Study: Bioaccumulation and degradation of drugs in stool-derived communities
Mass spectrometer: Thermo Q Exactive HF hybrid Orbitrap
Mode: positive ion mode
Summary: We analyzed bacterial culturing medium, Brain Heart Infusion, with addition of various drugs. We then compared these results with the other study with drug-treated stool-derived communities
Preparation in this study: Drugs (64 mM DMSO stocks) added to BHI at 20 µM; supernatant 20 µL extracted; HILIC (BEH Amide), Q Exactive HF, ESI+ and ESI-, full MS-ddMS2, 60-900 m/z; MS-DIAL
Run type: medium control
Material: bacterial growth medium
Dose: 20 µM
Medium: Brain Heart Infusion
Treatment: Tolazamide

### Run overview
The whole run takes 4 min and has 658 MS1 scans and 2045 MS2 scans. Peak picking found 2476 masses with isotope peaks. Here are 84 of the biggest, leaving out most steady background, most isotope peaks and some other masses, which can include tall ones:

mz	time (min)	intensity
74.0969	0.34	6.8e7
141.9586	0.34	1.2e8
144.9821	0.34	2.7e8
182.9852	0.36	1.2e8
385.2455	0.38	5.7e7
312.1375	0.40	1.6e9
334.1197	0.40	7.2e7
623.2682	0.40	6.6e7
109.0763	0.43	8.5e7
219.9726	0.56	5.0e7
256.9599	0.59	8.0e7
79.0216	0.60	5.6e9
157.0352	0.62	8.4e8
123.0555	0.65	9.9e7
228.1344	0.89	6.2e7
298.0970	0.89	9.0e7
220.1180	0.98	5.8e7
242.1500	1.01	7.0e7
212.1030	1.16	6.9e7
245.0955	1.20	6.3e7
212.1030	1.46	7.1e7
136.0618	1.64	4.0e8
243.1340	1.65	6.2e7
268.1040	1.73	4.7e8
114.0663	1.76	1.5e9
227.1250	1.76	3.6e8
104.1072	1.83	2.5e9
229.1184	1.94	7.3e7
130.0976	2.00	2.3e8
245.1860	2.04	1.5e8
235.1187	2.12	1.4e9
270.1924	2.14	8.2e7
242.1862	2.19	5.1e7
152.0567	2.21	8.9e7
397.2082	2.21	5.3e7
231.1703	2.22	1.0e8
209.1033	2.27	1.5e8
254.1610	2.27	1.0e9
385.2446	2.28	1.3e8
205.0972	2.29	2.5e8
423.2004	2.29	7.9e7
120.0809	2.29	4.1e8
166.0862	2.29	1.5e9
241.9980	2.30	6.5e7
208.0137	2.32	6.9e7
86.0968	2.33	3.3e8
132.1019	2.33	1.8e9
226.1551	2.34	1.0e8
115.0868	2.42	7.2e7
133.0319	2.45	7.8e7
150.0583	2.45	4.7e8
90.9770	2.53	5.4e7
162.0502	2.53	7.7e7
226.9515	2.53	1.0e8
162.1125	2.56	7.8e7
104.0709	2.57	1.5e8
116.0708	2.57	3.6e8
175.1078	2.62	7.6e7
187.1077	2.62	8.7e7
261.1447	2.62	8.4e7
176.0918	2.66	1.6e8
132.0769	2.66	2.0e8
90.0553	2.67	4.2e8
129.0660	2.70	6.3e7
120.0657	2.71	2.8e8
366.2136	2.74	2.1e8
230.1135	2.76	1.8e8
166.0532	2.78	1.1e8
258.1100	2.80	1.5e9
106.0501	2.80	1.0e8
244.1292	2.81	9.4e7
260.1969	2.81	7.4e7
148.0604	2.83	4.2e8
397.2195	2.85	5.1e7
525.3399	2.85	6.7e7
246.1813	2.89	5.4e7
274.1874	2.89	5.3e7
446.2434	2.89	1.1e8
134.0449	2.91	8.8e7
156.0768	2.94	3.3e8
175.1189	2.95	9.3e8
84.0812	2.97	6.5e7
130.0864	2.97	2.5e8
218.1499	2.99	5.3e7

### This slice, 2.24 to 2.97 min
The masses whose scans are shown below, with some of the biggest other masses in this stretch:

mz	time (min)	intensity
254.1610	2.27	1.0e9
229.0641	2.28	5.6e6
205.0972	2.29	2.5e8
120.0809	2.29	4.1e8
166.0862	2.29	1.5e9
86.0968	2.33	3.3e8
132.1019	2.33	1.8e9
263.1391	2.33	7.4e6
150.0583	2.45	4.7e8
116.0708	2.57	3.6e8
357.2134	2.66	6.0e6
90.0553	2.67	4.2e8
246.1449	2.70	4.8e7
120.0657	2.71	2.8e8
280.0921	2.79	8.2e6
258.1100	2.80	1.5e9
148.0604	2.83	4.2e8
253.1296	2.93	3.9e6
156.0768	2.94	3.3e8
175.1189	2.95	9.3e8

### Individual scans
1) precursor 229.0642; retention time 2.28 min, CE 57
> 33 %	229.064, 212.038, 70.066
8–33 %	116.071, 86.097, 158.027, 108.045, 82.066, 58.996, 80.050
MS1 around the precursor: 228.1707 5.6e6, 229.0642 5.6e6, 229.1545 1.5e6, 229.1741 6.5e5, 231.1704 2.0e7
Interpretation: Best ion formula, uncertain: C9H13N2O3S+. Confidence 0.74.
Peak formulas, by exact mass:
  m/z 58.996 C2H3S+
  m/z 70.066 C4H8N+
  m/z 80.050 C5H6N+
  m/z 82.066 C5H8N+
  m/z 108.045 C6H6NO+
  m/z 116.071 C5H10NO2+
  m/z 158.027 C6H8NO2S+
  m/z 212.038 C9H10NO3S+
  m/z 229.064 C9H13N2O3S+ (precursor)

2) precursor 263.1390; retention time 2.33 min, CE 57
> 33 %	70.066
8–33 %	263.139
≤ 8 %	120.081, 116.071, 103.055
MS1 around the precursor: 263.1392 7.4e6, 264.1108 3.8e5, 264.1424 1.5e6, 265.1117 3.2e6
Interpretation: Ion formula C14H19N2O3+; adduct and structure open. Confidence 1.00.
Peak formulas, by exact mass:
  m/z 70.066 C4H8N+
  m/z 116.071 C5H10NO2+
  m/z 120.081 C8H10N+
  m/z 263.139 C14H19N2O3+ (precursor)

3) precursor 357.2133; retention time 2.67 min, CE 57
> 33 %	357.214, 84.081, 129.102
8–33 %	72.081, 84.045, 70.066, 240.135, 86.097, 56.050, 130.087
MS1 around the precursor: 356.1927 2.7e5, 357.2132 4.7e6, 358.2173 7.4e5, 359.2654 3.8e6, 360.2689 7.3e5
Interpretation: Ion formula C16H29N4O5+; adduct and structure open. Confidence 0.99.
Peak formulas, by exact mass:
  m/z 56.050 C3H6N+
  m/z 70.066 C4H8N+
  m/z 72.081 C4H10N+
  m/z 84.045 C4H6NO+
  m/z 84.081 C5H10N+
  m/z 86.097 C5H12N+
  m/z 129.102 C6H13N2O+
  m/z 130.087 C6H12NO2+
  m/z 240.135 C11H18N3O3+
  m/z 357.214 C16H29N4O5+ (precursor)

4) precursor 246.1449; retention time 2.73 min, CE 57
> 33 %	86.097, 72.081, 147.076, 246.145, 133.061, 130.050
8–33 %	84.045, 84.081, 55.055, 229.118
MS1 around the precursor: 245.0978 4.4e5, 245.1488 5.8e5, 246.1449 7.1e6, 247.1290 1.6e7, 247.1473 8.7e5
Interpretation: Ion C10H20N3O4+, likely [M+H]+ of C10H19N3O4; structure open. Confidence 0.95.
Peak formulas, by exact mass:
  m/z 55.055 C4H7+
  m/z 72.081 C4H10N+
  m/z 84.045 C4H6NO+
  m/z 84.081 C5H10N+
  m/z 86.097 C5H12N+
  m/z 130.050 C5H8NO3+
  m/z 133.061 C4H9N2O3+
  m/z 147.076 C5H11N2O3+
  m/z 229.118 C10H17N2O4+
  m/z 246.145 C10H20N3O4+ (precursor)

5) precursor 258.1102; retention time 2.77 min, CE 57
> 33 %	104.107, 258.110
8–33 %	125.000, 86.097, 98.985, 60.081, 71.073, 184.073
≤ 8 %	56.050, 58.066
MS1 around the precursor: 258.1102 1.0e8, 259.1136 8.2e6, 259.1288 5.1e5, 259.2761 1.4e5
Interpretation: Putatively Glycero-3-phosphocholine (C8H20NO6P, [M+H]+): P(=O)([O-])(OCC[N+](C)(C)C)OCC(O)CO.
Peak formulas, by exact mass:
  m/z 56.050 C3H6N+
  m/z 58.066 C3H8N+
  m/z 60.081 C3H10N+
  m/z 86.097 C5H12N+
  m/z 98.985 H4O4P+
  m/z 104.107 C5H14NO+
  m/z 125.000 C2H6O4P+
  m/z 184.073 C5H15NO4P+
  m/z 258.110 C8H21NO6P+ (precursor)

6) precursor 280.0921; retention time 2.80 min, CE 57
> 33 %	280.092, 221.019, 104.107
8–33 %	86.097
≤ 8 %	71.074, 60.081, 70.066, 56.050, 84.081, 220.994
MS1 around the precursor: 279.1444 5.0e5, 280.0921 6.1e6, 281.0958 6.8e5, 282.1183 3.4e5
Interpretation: Appears at about the same time as scan 5, and the two masses fit one molecule, C8H20NO6P, as [M+H]+ there and [M+Na]+ here. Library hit: Glycero-3-phosphocholine; C8H20NO6P; [M+Na]+; C[N+](C)(C)CCOP(=O)([O-])OCC(O)CO.
Peak formulas, by exact mass:
  m/z 60.081 C3H10N+ protonated trimethylamine
  m/z 86.097 C5H12N+
  m/z 104.107 C5H14NO+ choline
  m/z 221.019 C5H11NaO6P+ (*CCOP(=O)([O-])OCC(O)CO)
  m/z 280.092 C8H20NNaO6P+ (precursor)

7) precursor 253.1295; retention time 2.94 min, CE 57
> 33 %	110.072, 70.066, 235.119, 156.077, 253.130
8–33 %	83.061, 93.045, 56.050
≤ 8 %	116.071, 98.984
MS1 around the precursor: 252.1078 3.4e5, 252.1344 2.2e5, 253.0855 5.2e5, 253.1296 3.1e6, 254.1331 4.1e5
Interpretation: Ion formula C11H17N4O3+; adduct and structure open. Confidence 1.00.
Peak formulas, by exact mass:
  m/z 56.050 C3H6N+
  m/z 70.066 C4H8N+
  m/z 83.061 C4H7N2+
  m/z 93.045 C5H5N2+
  m/z 110.072 C5H8N3+
  m/z 116.071 C5H10NO2+
  m/z 156.077 C6H10N3O2+
  m/z 235.119 C11H15N4O2+
  m/z 253.130 C11H17N4O3+ (precursor)

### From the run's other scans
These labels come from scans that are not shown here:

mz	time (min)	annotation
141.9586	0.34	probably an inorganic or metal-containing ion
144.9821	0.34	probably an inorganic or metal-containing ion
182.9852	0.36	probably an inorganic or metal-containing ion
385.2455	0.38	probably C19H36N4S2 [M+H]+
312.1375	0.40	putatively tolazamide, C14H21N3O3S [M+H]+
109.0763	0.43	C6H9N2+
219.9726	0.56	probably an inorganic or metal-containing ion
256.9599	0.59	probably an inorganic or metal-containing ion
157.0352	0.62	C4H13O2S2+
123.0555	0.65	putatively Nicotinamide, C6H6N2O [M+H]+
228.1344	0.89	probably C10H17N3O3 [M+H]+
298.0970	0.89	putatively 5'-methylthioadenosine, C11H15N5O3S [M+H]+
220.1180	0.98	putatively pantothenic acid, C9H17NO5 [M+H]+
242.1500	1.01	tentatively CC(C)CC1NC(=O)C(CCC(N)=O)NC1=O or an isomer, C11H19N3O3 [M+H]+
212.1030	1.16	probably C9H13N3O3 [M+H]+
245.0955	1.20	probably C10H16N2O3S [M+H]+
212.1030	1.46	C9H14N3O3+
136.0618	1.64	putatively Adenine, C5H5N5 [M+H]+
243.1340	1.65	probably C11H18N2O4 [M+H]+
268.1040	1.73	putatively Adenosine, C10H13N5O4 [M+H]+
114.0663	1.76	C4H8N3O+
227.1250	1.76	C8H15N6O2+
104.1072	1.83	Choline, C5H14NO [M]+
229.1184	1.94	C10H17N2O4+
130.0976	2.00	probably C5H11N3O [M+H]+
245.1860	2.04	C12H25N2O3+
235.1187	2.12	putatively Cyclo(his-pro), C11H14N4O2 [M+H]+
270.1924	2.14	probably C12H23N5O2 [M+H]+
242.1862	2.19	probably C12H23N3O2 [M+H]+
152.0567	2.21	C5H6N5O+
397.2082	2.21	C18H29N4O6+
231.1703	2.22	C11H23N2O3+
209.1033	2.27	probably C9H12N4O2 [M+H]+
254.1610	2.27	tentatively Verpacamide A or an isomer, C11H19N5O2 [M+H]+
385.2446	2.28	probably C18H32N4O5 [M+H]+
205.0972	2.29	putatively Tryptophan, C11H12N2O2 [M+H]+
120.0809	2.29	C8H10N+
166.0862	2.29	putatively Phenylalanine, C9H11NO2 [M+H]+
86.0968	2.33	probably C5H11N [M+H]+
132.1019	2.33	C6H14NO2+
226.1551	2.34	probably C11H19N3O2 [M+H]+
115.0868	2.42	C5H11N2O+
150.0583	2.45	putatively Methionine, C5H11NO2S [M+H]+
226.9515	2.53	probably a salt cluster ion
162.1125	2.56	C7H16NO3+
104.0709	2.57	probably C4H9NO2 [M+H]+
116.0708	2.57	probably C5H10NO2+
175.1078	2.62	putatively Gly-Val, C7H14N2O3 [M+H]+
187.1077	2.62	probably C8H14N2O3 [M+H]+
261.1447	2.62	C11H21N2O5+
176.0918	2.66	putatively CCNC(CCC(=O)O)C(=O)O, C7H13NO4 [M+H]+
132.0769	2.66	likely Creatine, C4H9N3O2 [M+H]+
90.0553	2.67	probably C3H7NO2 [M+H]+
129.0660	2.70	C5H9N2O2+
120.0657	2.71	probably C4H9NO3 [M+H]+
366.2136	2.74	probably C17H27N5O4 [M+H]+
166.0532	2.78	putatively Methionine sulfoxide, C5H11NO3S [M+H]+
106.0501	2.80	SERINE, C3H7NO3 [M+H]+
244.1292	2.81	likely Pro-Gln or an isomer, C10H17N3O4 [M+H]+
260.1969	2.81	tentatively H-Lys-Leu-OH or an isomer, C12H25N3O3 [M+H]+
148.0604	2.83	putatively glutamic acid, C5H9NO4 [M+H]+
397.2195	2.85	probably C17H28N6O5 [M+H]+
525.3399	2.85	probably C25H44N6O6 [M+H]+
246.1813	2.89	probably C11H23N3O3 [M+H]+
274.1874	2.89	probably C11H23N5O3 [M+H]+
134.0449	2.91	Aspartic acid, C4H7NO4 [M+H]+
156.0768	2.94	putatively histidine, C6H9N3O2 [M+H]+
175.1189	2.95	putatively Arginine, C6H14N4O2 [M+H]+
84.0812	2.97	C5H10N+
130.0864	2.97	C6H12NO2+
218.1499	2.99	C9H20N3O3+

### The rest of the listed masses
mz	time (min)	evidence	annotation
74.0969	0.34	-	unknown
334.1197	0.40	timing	probably [M+Na]+ of the molecule that gives 312.1375 (putatively tolazamide)
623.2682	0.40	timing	probably [2M+H]+ of the molecule that gives 312.1375 (putatively tolazamide)
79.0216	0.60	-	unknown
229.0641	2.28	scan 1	tentatively C9H13N2O3S+
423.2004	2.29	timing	probably [M+K]+ of the molecule that gives 385.2446 (C18H32N4O5)
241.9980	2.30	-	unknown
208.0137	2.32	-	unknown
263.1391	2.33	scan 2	C14H19N2O3+
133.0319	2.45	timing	probably [M+H-NH3]+ of the molecule that gives 150.0583 (putatively Methionine)
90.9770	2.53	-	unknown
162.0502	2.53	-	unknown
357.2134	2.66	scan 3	C16H29N4O5+
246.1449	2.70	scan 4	probably C10H19N3O4 [M+H]+
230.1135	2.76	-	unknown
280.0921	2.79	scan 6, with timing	probably [M+Na]+ of the molecule that gives 258.1100 (putatively Glycero-3-phosphocholine)
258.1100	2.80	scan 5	putatively Glycero-3-phosphocholine, C8H20NO6P [M+H]+
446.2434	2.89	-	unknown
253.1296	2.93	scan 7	C11H17N4O3+

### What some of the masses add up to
- At 0.40 min, 3 masses probably come from one molecule, putatively tolazamide (C14H21N3O3S): 312.1375 [M+H]+, 334.1197 [M+Na]+ and 623.2682 [2M+H]+.
- At 2.28 min, 2 masses probably come from one molecule, C18H32N4O5: 385.2446 [M+H]+ and 423.2004 [M+K]+.
- At 2.45 min, 2 masses probably come from one molecule, putatively Methionine (C5H11NO2S): 150.0583 [M+H]+ and 133.0319 [M+H-NH3]+.
- At 2.80 min, 2 masses probably come from one molecule, putatively Glycero-3-phosphocholine (C8H20NO6P): 258.1100 [M+H]+ and 280.0921 [M+Na]+.